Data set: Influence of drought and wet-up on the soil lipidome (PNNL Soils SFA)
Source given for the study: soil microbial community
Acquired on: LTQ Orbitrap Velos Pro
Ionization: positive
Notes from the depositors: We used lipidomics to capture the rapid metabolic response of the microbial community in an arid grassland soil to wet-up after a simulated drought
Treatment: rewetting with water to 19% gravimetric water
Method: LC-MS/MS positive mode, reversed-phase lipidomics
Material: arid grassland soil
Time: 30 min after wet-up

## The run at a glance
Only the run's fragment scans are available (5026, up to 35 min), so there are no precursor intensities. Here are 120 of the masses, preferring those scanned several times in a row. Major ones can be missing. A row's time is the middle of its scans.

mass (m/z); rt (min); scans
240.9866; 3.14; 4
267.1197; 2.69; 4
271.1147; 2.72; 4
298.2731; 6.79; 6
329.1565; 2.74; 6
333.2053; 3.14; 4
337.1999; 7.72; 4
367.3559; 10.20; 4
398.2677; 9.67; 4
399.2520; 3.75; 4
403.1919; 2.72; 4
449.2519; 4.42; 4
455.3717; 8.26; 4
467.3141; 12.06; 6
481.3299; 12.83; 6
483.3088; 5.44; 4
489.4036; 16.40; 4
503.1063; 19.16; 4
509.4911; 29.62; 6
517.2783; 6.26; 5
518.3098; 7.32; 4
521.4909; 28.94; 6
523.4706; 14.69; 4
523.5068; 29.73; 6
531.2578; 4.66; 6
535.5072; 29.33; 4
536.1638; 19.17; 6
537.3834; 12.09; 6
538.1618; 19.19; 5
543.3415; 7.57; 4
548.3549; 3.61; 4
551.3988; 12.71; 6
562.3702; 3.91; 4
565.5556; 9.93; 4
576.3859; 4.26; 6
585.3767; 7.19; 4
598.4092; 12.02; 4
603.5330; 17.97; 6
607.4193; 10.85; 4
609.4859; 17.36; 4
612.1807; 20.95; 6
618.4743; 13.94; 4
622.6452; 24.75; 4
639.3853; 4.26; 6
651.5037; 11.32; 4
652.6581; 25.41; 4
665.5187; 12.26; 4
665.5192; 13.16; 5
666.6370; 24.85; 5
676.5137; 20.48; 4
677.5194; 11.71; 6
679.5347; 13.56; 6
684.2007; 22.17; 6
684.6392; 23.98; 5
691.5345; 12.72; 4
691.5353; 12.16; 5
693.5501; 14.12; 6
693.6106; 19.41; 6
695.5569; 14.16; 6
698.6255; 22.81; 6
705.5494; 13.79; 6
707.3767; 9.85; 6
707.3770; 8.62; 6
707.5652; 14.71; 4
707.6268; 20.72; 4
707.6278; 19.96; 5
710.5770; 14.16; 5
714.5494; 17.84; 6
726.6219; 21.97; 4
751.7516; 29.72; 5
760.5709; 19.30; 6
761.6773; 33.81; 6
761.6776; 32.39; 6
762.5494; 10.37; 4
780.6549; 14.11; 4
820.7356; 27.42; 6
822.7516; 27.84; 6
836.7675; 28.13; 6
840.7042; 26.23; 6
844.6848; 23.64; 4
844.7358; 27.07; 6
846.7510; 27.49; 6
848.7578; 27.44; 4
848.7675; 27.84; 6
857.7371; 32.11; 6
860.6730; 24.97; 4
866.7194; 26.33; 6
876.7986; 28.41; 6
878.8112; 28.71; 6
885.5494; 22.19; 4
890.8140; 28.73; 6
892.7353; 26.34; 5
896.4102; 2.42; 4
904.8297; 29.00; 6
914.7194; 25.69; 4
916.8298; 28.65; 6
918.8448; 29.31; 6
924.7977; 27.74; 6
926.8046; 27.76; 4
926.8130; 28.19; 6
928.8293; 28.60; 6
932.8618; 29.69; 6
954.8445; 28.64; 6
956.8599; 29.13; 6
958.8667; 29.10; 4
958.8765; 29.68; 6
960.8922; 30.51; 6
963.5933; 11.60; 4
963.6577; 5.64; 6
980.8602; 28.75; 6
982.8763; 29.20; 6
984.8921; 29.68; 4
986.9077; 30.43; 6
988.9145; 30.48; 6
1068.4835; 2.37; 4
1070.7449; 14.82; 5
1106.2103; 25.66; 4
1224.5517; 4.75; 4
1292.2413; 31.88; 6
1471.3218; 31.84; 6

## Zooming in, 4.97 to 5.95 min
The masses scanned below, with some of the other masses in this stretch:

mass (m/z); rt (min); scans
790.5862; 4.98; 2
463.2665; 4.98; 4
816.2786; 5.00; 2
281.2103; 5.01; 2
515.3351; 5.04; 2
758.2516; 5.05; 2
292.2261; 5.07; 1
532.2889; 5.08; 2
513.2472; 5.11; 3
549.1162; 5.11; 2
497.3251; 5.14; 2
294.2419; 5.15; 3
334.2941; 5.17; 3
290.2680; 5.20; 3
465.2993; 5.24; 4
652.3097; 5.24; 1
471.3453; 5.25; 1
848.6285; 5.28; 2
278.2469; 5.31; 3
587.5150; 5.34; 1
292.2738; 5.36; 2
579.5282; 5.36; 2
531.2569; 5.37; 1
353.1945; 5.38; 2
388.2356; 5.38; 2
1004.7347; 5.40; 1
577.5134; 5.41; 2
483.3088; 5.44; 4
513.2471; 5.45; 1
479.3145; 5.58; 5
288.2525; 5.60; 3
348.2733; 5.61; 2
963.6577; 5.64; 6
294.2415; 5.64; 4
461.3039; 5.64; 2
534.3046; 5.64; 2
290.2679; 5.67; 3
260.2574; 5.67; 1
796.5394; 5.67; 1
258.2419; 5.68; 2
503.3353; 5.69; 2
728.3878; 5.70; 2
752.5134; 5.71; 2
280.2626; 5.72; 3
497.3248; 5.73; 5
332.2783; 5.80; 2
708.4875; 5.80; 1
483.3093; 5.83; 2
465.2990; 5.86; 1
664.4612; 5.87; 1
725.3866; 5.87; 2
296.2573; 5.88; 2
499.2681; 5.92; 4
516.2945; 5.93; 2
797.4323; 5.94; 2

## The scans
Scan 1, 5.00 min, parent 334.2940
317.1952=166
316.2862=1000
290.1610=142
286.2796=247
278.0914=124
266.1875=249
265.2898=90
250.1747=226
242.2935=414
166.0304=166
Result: Tentative composition C18H40NO4+. This scan alone may not settle the call.

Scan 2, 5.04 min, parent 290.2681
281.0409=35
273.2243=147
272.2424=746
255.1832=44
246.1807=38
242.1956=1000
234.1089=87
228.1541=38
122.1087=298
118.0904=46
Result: Tentative composition C16H36NO3+. This scan alone may not settle the call. Much of the strong signal is not assigned to this ion.

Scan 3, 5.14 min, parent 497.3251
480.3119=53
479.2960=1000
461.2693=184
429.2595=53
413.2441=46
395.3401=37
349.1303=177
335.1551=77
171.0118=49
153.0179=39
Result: Ion formula C31H45O5+; adduct and structure open. This scan alone may not settle the call. Much of the strong signal is not assigned to this ion.

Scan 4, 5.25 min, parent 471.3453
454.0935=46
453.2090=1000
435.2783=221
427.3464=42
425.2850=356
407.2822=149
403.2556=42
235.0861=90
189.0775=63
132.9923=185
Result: Tentative composition C30H47O4+. This scan alone may not settle the call. Much of the strong signal is not assigned to this ion.

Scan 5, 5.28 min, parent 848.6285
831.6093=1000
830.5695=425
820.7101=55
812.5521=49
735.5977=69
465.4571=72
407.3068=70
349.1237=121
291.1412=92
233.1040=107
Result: Ion formula C42H90NO15+; adduct and structure open. This scan alone may not settle the call.

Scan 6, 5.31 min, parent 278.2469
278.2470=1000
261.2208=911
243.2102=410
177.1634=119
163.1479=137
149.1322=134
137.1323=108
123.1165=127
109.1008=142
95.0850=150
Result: Ion formula C18H32NO+; adduct and structure open. Estimated probability 0.98.
Assigned peaks: 95.0850 C7H11+; 109.1008 C8H13+; 123.1165 C9H15+; 137.1323 C10H17+; 149.1322 C11H17+; 163.1479 C12H19+; 177.1634 C13H21+; 243.2102 C18H27+; 261.2208 C18H29O+; 278.2470 C18H32NO+ (precursor)

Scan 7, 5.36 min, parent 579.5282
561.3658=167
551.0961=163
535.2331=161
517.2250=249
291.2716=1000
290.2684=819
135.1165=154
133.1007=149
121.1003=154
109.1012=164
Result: The ion at 290.2684 would be the monomer if this is a proton-bound dimer. Fragments with one fitting formula: 135.1165 C10H15+, 133.1007 C10H13+, 121.1003 C9H13+, 109.1012 C8H13+.

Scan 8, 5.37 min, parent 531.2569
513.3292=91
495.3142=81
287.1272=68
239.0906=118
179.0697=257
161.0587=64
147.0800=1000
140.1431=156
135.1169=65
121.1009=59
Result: Fragments with one fitting formula: 140.1431 C9H18N+, 135.1169 C10H15+, 121.1009 C9H13+.

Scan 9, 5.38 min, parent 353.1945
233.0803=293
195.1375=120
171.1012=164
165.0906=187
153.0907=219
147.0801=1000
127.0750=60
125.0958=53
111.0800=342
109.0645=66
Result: Ion formula C19H29O6+; adduct and structure open. Estimated probability 0.97.
Assigned peaks: 109.0645 C7H9O+; 111.0800 C7H11O+; 125.0958 C8H13O+; 127.0750 C7H11O2+; 147.0801 C10H11O+; 153.0907 C9H13O2+; 165.0906 C10H13O2+; 171.1012 C9H15O3+; 195.1375 C12H19O2+

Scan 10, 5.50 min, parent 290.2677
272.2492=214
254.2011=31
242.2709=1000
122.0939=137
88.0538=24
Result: Tentative composition C16H36NO3+.

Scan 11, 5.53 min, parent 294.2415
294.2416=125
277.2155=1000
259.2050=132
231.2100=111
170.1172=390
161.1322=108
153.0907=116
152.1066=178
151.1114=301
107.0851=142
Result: Ion formula C18H32NO2+; adduct and structure open. Estimated probability 0.98.
Assigned peaks: 107.0851 C8H11+; 151.1114 C10H15O+; 152.1066 C9H14NO+; 153.0907 C9H13O2+; 161.1322 C12H17+; 170.1172 C9H16NO2+; 231.2100 C17H27+; 259.2050 C18H27O+; 277.2155 C18H29O2+; 294.2416 C18H32NO2+ (precursor)

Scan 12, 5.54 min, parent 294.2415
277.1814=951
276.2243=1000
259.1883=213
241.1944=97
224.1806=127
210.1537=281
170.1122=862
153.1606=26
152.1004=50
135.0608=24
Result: Tentative composition C18H32NO2+. This scan alone may not settle the call. Much of the strong signal is not assigned to this ion.

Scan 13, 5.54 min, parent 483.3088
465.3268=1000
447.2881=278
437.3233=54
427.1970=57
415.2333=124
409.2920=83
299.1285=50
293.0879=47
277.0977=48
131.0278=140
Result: Ion formula C30H43O5+; adduct and structure open. This scan alone may not settle the call. Much of the strong signal is not assigned to this ion.

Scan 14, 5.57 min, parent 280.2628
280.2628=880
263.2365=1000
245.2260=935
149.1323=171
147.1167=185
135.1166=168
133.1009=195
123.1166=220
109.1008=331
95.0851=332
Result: Likely the lipid FA 18:2 amide (C18H33NO, [M+H]+). Estimated probability 0.77.
Assigned peaks: 95.0851 C7H11+; 109.1008 C8H13+; 123.1166 C9H15+; 133.1009 C10H13+; 135.1166 C10H15+; 147.1167 C11H15+; 149.1323 C11H17+; 245.2260 C18H29+; 263.2365 C18H31O+; 280.2628 C18H34NO+ (precursor)

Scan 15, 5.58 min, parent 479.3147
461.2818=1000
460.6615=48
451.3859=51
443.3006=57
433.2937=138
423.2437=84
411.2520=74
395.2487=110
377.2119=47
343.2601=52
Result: Tentative composition C31H43O4+. Another ion of the same compound would help confirm this. Much of the strong signal is not assigned to this ion.

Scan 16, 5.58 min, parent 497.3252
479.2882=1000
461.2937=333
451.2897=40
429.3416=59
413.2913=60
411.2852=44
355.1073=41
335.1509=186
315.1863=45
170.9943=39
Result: Tentative composition C31H45O5+. This scan alone may not settle the call. Much of the strong signal is not assigned to this ion.

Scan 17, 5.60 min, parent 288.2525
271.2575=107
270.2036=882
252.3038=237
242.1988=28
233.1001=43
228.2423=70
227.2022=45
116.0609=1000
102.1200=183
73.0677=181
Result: Tentative composition C16H34NO3+. Much of the strong signal is not assigned to this ion.

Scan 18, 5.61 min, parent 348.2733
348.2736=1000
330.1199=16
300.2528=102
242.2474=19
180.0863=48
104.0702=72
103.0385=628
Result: Tentative composition C18H38NO5+. Estimated probability 0.50.
Assigned peaks: 103.0385 C4H7O3+; 104.0702 C4H10NO2+; 180.0863 C6H14NO5+; 300.2528 C17H34NO3+; 348.2736 C18H38NO5+ (precursor)

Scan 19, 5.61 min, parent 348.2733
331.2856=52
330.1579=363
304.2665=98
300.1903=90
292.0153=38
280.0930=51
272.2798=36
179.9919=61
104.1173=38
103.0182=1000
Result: Tentative composition C18H38NO5+. This scan alone may not settle the call. Estimated probability 0.81.

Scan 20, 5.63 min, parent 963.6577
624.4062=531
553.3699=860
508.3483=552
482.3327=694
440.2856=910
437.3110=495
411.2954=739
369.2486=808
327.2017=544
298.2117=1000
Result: C48H87N10O10+; most likely C24H43N5O5 as [2M+H]+. No structure assigned. Another ion of the same compound would help confirm this. Estimated probability 0.82.
Assigned peaks: 298.2117 C15H28N3O3+

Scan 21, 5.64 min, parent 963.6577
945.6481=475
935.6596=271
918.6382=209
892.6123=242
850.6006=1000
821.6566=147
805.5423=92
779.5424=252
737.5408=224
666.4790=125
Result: C48H87N10O10+; most likely C24H43N5O5 as [2M+H]+. No structure assigned. Another ion of the same compound would help confirm this. Estimated probability 0.81.
Assigned peaks: 821.6566 C44H85N8O6+; 850.6006 C44H80N7O9+; 892.6123 C46H82N7O10+; 918.6382 C47H84N9O9+; 935.6596 C47H87N10O9+; 945.6481 C48H85N10O9+

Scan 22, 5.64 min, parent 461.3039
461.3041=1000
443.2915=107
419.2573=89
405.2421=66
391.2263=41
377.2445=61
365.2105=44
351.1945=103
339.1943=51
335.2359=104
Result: Precursor ion composition C31H41O3+; no structure assigned.
Assigned peaks: 335.2359 C24H31O+; 339.1943 C22H27O3+; 351.1945 C23H27O3+; 365.2105 C24H29O3+; 377.2445 C26H33O2+; 391.2263 C26H31O3+; 405.2421 C27H33O3+; 419.2573 C28H35O3+; 443.2915 C31H39O2+; 461.3041 C31H41O3+ (precursor)

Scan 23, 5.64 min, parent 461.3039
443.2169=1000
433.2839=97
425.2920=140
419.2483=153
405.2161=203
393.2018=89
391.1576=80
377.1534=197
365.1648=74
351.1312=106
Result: Tentative composition C31H41O3+. Possibly formed in the source. Much of the strong signal is not assigned to this ion.

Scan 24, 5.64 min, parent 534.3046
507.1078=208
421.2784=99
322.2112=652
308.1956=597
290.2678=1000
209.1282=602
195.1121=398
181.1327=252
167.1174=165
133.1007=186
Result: Fragments with one fitting formula: 167.1174 C9H15N2O+, 133.1007 C10H13+.

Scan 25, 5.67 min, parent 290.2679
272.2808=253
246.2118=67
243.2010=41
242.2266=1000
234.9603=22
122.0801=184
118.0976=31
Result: Tentative composition C16H36NO3+. Much of the strong signal is not assigned to this ion.

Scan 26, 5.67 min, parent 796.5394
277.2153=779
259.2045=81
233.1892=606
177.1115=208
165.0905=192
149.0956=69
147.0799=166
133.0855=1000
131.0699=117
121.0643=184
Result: C40H78NO14+; most likely C40H74O14 as [M+NH4]+. No structure assigned. Estimated probability 0.92.
Possible structures for C40H74O14 [M+NH4]+ (probability): Triton X-100.13, CC(C)(C)CC(C)(C)c1ccc(OCCOCCOCCOCCOCCOCCOCCOCCOCCOCCOCCOCCOCCO)cc1: 0.46; CCCCCCCCc1ccc(OCCOCCOCCOCCOCCOCCOCCOCCOCCOCCOCCOCCOCCO)cc1: 0.13; not listed: 0.41
Assigned peaks: 121.0643 C8H9O+; 131.0699 C6H11O3+; 133.0855 C6H13O3+; 147.0799 C10H11O+; 149.0956 C10H13O+; 165.0905 C10H13O2+; 177.1115 C8H17O4+; 233.1892 C16H25O+; 259.2045 C18H27O+; 277.2153 C18H29O2+

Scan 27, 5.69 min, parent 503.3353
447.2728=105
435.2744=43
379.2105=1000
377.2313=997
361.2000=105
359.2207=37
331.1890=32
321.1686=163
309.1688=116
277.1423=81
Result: C30H47O6+; most likely C30H46O6 as [M+H]+. No structure assigned. Estimated probability 0.95.
Assigned peaks: 277.1423 C16H21O4+; 309.1688 C17H25O5+; 321.1686 C18H25O5+; 361.2000 C21H29O5+; 377.2313 C22H33O5+; 379.2105 C21H31O6+; 435.2744 C25H39O6+; 447.2728 C26H39O6+

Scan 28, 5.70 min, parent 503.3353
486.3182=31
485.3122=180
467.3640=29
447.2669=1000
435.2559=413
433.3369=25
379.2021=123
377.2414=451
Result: Ion formula C30H47O6+; adduct and structure open. This scan alone may not settle the call. Much of the strong signal is not assigned to this ion.

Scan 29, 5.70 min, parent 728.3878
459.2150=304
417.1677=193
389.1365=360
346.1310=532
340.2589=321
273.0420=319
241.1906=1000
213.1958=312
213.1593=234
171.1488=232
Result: Fragments with one fitting formula: 171.1488 C9H19N2O+.

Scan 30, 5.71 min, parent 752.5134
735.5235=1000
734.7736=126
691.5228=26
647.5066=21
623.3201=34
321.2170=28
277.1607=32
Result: Ion formula C38H74NO13+; adduct and structure open. This scan alone may not settle the call. Much of the strong signal is not assigned to this ion.

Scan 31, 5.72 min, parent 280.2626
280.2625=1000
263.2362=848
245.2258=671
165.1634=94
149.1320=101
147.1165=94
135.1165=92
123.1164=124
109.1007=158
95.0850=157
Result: A weak lead: FA 18:2 amide, C18H33NO, [M+H]+. Estimated probability 0.67.
Assigned peaks: 95.0850 C7H11+; 109.1007 C8H13+; 123.1164 C9H15+; 135.1165 C10H15+; 147.1165 C11H15+; 149.1320 C11H17+; 165.1634 C12H21+; 245.2258 C18H29+; 263.2362 C18H31O+; 280.2625 C18H34NO+ (precursor)

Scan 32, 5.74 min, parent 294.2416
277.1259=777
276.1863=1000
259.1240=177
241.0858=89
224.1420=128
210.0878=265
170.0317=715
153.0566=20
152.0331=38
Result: Ion formula C18H32NO2+; adduct and structure open. This scan alone may not settle the call. Much of the strong signal is not assigned to this ion.

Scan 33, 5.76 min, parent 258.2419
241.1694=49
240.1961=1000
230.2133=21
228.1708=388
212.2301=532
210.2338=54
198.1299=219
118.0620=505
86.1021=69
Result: Tentative composition C15H32NO2+. Much of the strong signal is not assigned to this ion.

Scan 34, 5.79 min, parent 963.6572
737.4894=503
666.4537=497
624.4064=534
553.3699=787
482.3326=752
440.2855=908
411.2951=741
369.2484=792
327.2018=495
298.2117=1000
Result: C48H87N10O10+; most likely C24H43N5O5 as [2M+H]+. No structure assigned. Another ion of the same compound would help confirm this. Estimated probability 0.77.
Assigned peaks: 298.2117 C15H28N3O3+

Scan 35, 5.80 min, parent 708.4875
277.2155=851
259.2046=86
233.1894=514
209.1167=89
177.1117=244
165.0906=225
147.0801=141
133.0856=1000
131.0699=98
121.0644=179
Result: C36H70NO12+; most likely C36H66O12 as [M+NH4]+. No structure assigned. Estimated probability 0.90.
Possible structures for C36H66O12 [M+NH4]+ (probability): Octoxynol-11, CC(C)(C)CC(C)(C)c1ccc(OCCOCCOCCOCCOCCOCCOCCOCCOCCOCCOCCO)cc1: 0.44; CCCCCCCCc1ccc(OCCOCCOCCOCCOCCOCCOCCOCCOCCOCCOCCO)cc1: 0.20; not listed: 0.36
Assigned peaks: 121.0644 C8H9O+; 131.0699 C6H11O3+; 133.0856 C6H13O3+; 147.0801 C10H11O+; 165.0906 C10H13O2+; 177.1117 C8H17O4+; 209.1167 C12H17O3+; 233.1894 C16H25O+; 259.2046 C18H27O+; 277.2155 C18H29O2+

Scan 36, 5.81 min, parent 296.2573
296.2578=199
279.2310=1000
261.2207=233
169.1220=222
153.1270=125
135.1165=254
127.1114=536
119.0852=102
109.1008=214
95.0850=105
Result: Ion formula C18H34NO2+; adduct and structure open. Estimated probability 0.98.
Assigned peaks: 95.0850 C7H11+; 109.1008 C8H13+; 119.0852 C9H11+; 127.1114 C8H15O+; 135.1165 C10H15+; 153.1270 C10H17O+; 169.1220 C10H17O2+; 261.2207 C18H29O+; 279.2310 C18H31O2+; 296.2578 C18H34NO2+ (precursor)

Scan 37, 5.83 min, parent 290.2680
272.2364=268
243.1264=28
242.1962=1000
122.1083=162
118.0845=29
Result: Tentative composition C16H36NO3+. This scan alone may not settle the call. Much of the strong signal is not assigned to this ion.

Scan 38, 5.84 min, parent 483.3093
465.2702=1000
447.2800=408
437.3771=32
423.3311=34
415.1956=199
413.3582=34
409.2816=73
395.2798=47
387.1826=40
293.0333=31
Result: Ion formula C30H43O5+; adduct and structure open. This scan alone may not settle the call. Much of the strong signal is not assigned to this ion.

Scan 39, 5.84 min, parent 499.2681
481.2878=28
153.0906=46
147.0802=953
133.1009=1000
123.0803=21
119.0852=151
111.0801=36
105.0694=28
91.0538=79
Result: Tentative composition C29H39O7+. Estimated probability 0.63.
Assigned peaks: 91.0538 C7H7+; 119.0852 C9H11+; 133.1009 C10H13+; 147.0802 C10H11O+; 153.0906 C9H13O2+

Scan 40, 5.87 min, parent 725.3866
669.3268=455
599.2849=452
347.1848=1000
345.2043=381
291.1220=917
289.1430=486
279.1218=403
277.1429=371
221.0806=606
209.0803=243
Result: Losses from the precursor: C4H8 to 669.3268. Candidate ion formulas, none certain: C41H57O11+ 0.84. Top candidate: [M+H]+ of C41H56O11. If C41H57O11+: fragment formulas: 669.3268 C37H49O11+, 599.2849 C33H43O10+, 347.1848 C20H27O5+, 345.2043 C21H29O4+, 291.1220 C16H19O5+, 289.1430 C17H21O4+, 279.1218 C15H19O5+, 277.1429 C16H21O4+, 221.0806 C12H13O4+, 209.0803 C11H13O4+.

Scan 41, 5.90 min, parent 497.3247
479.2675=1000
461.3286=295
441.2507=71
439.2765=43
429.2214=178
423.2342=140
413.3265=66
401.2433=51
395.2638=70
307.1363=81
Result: Ion formula C31H45O5+; adduct and structure open. This scan alone may not settle the call. Much of the strong signal is not assigned to this ion.

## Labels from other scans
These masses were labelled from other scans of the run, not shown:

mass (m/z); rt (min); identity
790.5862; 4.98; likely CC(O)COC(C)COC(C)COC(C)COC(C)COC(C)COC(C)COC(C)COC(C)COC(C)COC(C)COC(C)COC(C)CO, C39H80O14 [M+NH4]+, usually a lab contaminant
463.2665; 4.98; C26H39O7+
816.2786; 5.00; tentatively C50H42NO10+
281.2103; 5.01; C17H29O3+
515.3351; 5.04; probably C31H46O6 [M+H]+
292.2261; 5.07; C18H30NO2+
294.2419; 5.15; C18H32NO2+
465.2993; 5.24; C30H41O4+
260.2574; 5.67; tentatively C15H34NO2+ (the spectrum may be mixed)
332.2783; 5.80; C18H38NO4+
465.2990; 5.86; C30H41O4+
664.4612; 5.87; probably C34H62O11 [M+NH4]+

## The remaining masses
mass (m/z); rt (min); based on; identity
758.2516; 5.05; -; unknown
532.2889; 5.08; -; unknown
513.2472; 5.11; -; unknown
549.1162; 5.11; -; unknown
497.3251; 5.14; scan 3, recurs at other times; probably C31H45O5+ (the spectrum may be mixed) (perhaps background, or a peak's tail)
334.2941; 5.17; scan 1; tentatively C18H40NO4+
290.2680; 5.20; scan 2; tentatively C16H36NO3+ (the spectrum may be mixed)
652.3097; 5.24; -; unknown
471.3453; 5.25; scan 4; tentatively C30H47O4+ (the spectrum may be mixed)
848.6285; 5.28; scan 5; probably C42H90NO15+
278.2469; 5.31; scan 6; C18H32NO+
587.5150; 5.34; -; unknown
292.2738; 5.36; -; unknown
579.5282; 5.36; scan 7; unknown
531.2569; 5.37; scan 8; unknown
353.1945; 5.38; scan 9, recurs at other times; C19H29O6+ (perhaps background, or a peak's tail)
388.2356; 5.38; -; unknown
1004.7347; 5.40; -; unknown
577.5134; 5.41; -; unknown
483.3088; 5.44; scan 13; probably C30H43O5+ (the spectrum may be mixed)
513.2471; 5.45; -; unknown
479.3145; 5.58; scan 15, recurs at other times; tentatively C31H43O4+ (the spectrum may be mixed) (perhaps background, or a peak's tail)
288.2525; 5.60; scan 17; tentatively C16H34NO3+ (the spectrum may be mixed)
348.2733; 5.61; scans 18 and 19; tentatively C18H38NO5+
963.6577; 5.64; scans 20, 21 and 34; probably C24H43N5O5 [2M+H]+
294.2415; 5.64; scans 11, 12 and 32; C18H32NO2+
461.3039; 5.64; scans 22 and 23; C31H41O3+
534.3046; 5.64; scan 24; unknown
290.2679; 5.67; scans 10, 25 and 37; tentatively C16H36NO3+
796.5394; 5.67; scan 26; probably C40H74O14 [M+NH4]+
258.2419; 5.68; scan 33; tentatively C15H32NO2+ (the spectrum may be mixed)
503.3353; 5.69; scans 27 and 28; probably C30H46O6 [M+H]+
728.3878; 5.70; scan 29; unknown
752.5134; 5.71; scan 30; probably C38H74NO13+ (the spectrum may be mixed)
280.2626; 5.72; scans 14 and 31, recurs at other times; likely FA 18:2 amide, C18H33NO [M+H]+ (perhaps background, or a peak's tail)
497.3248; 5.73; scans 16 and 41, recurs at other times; tentatively C31H45O5+ (the spectrum may be mixed) (perhaps background, or a peak's tail)
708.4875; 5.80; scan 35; probably C36H66O12 [M+NH4]+
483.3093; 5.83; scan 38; probably C30H43O5+ (the spectrum may be mixed)
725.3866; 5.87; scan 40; unknown
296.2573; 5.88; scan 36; C18H34NO2+
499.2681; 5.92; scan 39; tentatively C29H39O7+
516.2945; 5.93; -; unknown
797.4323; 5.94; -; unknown